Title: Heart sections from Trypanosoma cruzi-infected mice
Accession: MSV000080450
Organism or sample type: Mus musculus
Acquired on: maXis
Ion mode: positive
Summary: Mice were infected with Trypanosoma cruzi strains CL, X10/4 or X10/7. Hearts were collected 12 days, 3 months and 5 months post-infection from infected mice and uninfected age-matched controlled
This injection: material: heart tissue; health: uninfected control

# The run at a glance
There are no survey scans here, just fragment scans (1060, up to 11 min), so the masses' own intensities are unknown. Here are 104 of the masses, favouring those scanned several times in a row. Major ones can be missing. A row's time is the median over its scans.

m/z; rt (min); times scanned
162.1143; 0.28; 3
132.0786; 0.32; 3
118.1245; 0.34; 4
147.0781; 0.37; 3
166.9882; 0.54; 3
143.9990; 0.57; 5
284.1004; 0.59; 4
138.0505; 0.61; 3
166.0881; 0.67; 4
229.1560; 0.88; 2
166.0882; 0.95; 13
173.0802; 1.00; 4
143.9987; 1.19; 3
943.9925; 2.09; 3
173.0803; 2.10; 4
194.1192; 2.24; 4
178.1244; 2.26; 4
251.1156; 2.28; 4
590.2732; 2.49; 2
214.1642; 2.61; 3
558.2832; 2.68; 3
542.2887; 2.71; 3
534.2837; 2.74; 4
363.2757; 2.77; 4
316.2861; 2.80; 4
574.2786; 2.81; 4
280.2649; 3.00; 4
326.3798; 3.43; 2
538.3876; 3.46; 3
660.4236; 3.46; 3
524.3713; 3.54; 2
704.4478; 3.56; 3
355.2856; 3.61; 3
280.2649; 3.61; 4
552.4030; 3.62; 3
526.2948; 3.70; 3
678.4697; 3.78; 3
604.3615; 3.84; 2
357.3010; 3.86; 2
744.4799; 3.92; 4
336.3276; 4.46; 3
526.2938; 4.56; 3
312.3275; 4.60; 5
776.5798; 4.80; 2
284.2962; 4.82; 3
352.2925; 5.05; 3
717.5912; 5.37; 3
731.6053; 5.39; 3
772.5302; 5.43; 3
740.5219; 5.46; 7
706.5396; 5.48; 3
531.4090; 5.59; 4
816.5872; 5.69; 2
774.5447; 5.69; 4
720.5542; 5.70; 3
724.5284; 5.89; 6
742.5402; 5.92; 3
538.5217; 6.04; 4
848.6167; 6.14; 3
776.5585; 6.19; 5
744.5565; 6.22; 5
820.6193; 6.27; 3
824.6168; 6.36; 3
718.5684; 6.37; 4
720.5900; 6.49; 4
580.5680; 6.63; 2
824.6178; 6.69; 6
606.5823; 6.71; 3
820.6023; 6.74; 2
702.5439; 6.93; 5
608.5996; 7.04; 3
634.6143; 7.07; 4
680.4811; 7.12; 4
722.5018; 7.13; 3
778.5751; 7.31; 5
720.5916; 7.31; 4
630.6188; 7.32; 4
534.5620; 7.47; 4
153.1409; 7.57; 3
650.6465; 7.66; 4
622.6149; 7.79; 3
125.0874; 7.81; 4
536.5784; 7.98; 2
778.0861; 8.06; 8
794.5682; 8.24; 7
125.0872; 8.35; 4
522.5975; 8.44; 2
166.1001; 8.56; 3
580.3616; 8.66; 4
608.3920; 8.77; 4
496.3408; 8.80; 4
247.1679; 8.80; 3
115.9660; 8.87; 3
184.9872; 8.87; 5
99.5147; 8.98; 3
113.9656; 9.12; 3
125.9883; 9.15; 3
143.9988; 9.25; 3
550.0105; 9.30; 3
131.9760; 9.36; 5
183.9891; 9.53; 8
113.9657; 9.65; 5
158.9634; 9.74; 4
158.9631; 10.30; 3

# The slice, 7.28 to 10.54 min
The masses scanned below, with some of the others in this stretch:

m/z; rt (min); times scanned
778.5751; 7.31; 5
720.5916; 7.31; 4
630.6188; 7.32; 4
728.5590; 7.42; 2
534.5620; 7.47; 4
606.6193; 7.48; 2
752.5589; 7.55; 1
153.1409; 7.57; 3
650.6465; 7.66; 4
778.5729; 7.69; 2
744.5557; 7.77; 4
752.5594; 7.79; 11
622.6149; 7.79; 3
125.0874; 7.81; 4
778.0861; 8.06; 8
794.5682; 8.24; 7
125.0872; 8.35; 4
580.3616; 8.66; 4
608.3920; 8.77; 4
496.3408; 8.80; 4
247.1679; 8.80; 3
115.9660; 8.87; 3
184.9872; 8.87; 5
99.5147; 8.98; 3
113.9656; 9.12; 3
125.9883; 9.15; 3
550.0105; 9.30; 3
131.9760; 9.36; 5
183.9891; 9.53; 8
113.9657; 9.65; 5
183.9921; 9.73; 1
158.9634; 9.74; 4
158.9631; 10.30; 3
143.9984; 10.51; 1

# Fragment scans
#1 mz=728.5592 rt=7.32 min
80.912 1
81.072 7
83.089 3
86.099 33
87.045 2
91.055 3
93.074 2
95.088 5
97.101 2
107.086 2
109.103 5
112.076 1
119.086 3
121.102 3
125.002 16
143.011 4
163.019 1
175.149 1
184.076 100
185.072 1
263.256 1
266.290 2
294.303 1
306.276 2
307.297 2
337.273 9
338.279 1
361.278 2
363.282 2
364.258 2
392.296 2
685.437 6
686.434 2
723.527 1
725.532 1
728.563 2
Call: Tentative composition C41H79NO7P+. Confidence 0.88. Class: Glycerophospholipids.
Peak assignments: m/z 81.072 C6H9+; m/z 143.011 C2H8O5P+; m/z 337.273 C21H37O3+; m/z 728.563 C41H79NO7P+ (precursor)

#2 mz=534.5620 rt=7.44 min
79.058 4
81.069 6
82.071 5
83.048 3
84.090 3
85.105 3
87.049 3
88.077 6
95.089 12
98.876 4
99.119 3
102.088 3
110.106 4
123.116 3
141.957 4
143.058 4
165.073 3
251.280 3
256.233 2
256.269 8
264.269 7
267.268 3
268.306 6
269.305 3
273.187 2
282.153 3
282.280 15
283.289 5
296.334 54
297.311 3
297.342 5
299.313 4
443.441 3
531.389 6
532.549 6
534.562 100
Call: Likely formula C36H71NO ([M+H]+, ion C36H72NO+). A better scan would help confirm this. Confidence 0.83.
Candidates for C36H71NO [M+H]+, with the chance of each: 0.13 CCCCCCCCC=CCCCCCCCCCCNC(=O)CCCCCCCCCCCCCCC (in silico); 0.87 not listed
Peak assignments: m/z 81.069 C6H9+; m/z 83.048 C5H7O+; m/z 88.077 C4H10NO+; m/z 123.116 C9H15+; m/z 264.269 C18H34N+; m/z 267.268 C18H35O+; m/z 282.280 C18H36NO+; m/z 296.334 C20H42N+; m/z 534.562 C36H72NO+ (precursor)

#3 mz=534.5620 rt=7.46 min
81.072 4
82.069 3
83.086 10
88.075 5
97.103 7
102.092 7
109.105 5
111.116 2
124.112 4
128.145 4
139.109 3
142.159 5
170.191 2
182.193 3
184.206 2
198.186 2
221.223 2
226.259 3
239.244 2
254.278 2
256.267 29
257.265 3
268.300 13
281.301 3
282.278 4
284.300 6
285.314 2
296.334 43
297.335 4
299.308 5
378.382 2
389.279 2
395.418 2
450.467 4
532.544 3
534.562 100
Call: Tentative composition C36H72NO+. Confidence 0.55.
Candidates, with the chance of each: 0.14 N-[(Z)-octadec-9-enyl]octadecanamide, CCCCCCCCC=CCCCCCCCCNC(=O)CCCCCCCCCCCCCCCCC as [M+H]+; 0.08 12-hydroxy-N-octadecyloctadecanamide, CCCCCCCCCCCCCCCCCCNC(=O)CCCCCCCCCCC(O)CCCCCC as [M+H-H2O]+; 0.05 N-icos-1-enylhexadecanamide, CCCCCCCCCCCCCCCCCCC=CNC(=O)CCCCCCCCCCCCCCC as [M+H]+; 0.04 N-octadecyloctadec-9-enamide, CCCCCCCCC=CCCCCCCCC(=O)NCCCCCCCCCCCCCCCCCC as [M+H]+; 0.69 not listed
Peak assignments: m/z 83.086 C6H11+; m/z 88.075 C4H10NO+; m/z 102.092 C5H12NO+; m/z 111.116 C8H15+; m/z 124.112 C8H14N+; m/z 128.145 C8H18N+; m/z 142.159 C9H20N+; m/z 170.191 C11H24N+; m/z 182.193 C12H24N+; m/z 184.206 C12H26N+; m/z 198.186 C12H24NO+; m/z 268.300 C18H38N+; m/z 282.278 C18H36NO+; m/z 285.314 C19H41O+; m/z 296.334 C20H42N+; m/z 450.467 C30H60NO+ (C6H12 lost); m/z 534.562 C36H72NO+ (precursor)

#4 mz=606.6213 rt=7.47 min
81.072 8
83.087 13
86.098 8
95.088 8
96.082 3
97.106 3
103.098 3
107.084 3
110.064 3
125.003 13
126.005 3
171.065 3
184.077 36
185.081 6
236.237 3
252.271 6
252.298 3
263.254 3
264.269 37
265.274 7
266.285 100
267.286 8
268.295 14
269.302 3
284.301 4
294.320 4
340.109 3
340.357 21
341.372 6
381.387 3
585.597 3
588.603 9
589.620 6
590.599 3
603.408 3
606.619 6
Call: Ranked ion formulas (unconfirmed): C40H80NO2+, score 0.58. Assuming C40H80NO2+: fragments: 588.603 C40H78NO+, 340.357 C22H46NO+, 266.285 C18H36N+, 264.269 C18H34N+, 252.271 C17H34N+, 86.098 C5H12N+, 83.087 C6H11+, 81.072 C6H9+.

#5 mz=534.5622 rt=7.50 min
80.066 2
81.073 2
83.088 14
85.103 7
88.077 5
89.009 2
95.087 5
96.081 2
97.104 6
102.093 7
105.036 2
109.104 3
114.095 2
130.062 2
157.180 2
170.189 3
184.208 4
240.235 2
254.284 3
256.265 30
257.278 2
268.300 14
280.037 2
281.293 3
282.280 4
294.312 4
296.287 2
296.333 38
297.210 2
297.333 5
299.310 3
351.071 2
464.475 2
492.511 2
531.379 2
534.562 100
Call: Tentative composition C36H72NO+. Confidence 0.53.
Candidates for C36H71NO [M+H]+, with the chance of each: 0.05 N-octadecyloctadec-9-enamide, CCCCCCCCC=CCCCCCCCC(=O)NCCCCCCCCCCCCCCCCCC; 0.05 N-[(Z)-octadec-9-enyl]octadecanamide, CCCCCCCCC=CCCCCCCCCNC(=O)CCCCCCCCCCCCCCCCC; 0.90 not listed
Peak assignments: m/z 88.077 C4H10NO+; m/z 95.087 C7H11+; m/z 96.081 C6H10N+; m/z 102.093 C5H12NO+; m/z 170.189 C11H24N+; m/z 184.208 C12H26N+; m/z 240.235 C15H30NO+; m/z 254.284 C17H36N+; m/z 256.265 C16H34NO+; m/z 268.300 C18H38N+; m/z 282.280 C18H36NO+; m/z 296.333 C20H42N+; m/z 492.511 C33H66NO+ (C3H6 lost); m/z 534.562 C36H72NO+ (precursor)

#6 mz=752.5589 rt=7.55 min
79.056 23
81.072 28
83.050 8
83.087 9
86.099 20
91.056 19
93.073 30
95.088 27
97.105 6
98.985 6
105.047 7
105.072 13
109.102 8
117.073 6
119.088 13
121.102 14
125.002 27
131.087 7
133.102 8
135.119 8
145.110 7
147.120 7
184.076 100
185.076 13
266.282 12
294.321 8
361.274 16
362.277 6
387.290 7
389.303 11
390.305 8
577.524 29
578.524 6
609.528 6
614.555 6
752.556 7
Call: Tentative composition C43H79NO7P+. Confidence 0.74. Class: Glycerophospholipids.
Peak assignments: m/z 79.056 C6H7+; m/z 81.072 C6H9+; m/z 83.050 C5H7O+; m/z 83.087 C6H11+; m/z 91.056 C7H7+; m/z 98.985 H4O4P+; m/z 109.102 C8H13+; m/z 121.102 C9H13+; m/z 131.087 C10H11+; m/z 133.102 C10H13+; m/z 266.282 C18H36N+; m/z 361.274 C23H37O3+; m/z 387.290 C25H39O3+; m/z 389.303 C25H41O3+; m/z 577.524 C37H69O4+ (C6H10NO3P lost); m/z 614.555 C40H72NO3+ (C3H7O4P lost); m/z 752.556 C43H79NO7P+ (precursor)

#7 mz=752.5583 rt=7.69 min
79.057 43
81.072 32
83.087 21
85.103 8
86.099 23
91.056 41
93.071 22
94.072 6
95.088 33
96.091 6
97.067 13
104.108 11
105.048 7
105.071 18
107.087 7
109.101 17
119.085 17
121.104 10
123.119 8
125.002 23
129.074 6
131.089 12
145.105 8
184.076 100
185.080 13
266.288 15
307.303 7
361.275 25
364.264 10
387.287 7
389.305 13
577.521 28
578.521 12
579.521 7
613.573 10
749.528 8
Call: Tentative composition C43H79NO7P+. Confidence 0.61.
Peak assignments: m/z 83.087 C6H11+; m/z 85.103 C6H13+; m/z 93.071 C7H9+; m/z 104.108 C5H14NO+; m/z 105.071 C8H9+; m/z 107.087 C8H11+; m/z 109.101 C8H13+; m/z 119.085 C9H11+; m/z 307.303 C21H39O+; m/z 361.275 C23H37O3+; m/z 387.287 C25H39O3+; m/z 389.305 C25H41O3+; m/z 577.521 C37H69O4+ (C6H10NO3P lost)

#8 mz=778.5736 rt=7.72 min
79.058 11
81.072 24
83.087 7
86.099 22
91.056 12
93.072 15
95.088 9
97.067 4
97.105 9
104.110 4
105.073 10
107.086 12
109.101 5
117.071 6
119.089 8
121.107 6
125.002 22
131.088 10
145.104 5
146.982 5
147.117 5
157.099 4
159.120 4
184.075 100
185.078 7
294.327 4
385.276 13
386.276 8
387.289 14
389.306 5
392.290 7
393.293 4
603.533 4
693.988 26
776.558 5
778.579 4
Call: Likely formula C45H80NO7P ([M+H]+, ion C45H81NO7P+). Confidence 0.79. Class: Glycerophospholipids.
Peak assignments: m/z 81.072 C6H9+; m/z 83.087 C6H11+; m/z 91.056 C7H7+; m/z 107.086 C8H11+; m/z 109.101 C8H13+; m/z 117.071 C9H9+; m/z 147.117 C11H15+; m/z 387.289 C25H39O3+; m/z 389.306 C25H41O3+; m/z 392.290 C20H43NO4P+; m/z 778.579 C45H81NO7P+ (precursor)

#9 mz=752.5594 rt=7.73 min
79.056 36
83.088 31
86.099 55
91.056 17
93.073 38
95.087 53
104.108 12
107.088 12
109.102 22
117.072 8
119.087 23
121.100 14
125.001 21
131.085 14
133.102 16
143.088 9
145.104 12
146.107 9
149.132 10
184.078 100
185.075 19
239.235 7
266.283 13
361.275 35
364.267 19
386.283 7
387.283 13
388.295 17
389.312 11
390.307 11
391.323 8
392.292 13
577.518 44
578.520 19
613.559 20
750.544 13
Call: Tentative composition C43H79NO7P+. Confidence 0.58.
Peak assignments: m/z 79.056 C6H7+; m/z 95.087 C7H11+; m/z 104.108 C5H14NO+; m/z 109.102 C8H13+; m/z 119.087 C9H11+; m/z 121.100 C9H13+; m/z 131.085 C10H11+; m/z 133.102 C10H13+; m/z 149.132 C11H17+; m/z 239.235 C16H31O+; m/z 266.283 C18H36N+; m/z 361.275 C23H37O3+; m/z 388.295 C21H43NO3P+; m/z 391.323 C25H43O3+; m/z 577.518 C37H69O4+ (C6H10NO3P lost); m/z 613.559 C41H73O3+ (C2H6NO4P lost)

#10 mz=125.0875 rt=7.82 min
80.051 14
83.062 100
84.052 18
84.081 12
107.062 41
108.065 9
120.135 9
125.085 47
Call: Unknown.

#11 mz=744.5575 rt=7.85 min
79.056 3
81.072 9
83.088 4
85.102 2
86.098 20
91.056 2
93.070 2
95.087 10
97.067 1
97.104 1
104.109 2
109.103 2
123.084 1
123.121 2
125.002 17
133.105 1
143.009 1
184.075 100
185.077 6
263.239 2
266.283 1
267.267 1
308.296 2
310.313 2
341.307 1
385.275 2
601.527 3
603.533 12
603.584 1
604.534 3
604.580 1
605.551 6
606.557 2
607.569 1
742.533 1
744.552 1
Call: Tentative composition C41H79NO8P+. Confidence 0.89. Class: Glycerophospholipids. A better scan would help confirm this.
Peak assignments: m/z 81.072 C6H9+; m/z 86.098 C5H12N+; m/z 95.087 C7H11+; m/z 603.533 C39H71O4+ (C2H8NO4P lost); m/z 605.551 C39H73O4+ (C2H6NO4P lost); m/z 744.552 C41H79NO8P+ (precursor)

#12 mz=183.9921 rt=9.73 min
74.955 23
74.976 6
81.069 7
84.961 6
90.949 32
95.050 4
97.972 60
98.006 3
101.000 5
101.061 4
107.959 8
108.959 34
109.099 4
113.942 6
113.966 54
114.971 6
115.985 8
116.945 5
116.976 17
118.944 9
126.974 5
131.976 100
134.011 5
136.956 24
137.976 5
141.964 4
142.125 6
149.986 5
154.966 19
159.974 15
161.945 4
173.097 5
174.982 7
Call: Likely inorganic or metal-containing ion. Confidence 0.80.

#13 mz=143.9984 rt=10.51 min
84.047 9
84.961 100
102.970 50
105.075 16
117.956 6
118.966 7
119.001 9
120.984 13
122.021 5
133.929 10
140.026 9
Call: Likely inorganic or metal-containing ion. Confidence 0.80.

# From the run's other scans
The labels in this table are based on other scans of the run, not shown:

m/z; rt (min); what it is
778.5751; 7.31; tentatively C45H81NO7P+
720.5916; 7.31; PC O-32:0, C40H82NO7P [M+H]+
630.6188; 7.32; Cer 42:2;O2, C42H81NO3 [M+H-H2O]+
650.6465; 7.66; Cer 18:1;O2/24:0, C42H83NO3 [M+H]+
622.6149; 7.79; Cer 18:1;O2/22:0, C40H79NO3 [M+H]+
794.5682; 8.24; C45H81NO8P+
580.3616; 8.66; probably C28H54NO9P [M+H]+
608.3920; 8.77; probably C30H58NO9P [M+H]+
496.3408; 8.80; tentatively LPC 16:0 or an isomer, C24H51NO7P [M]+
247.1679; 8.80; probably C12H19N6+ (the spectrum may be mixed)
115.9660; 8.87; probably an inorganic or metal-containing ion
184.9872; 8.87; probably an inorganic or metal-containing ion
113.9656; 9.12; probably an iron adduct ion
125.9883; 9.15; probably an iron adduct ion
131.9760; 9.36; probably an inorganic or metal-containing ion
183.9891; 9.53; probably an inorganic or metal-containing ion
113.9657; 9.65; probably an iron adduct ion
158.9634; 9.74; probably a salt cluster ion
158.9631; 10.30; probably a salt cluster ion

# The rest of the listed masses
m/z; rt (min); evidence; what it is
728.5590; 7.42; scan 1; tentatively C41H79NO7P+
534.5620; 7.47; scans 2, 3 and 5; probably C36H71NO [M+H]+
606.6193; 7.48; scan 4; no label
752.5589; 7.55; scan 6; tentatively C43H79NO7P+
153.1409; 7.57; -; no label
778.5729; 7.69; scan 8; probably C45H80NO7P [M+H]+
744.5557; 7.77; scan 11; tentatively C41H79NO8P+
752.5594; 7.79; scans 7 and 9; tentatively C43H79NO7P+
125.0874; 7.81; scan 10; no label
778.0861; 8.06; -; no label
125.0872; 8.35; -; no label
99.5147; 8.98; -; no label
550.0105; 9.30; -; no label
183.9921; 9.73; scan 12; probably an inorganic or metal-containing ion
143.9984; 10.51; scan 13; probably an inorganic or metal-containing ion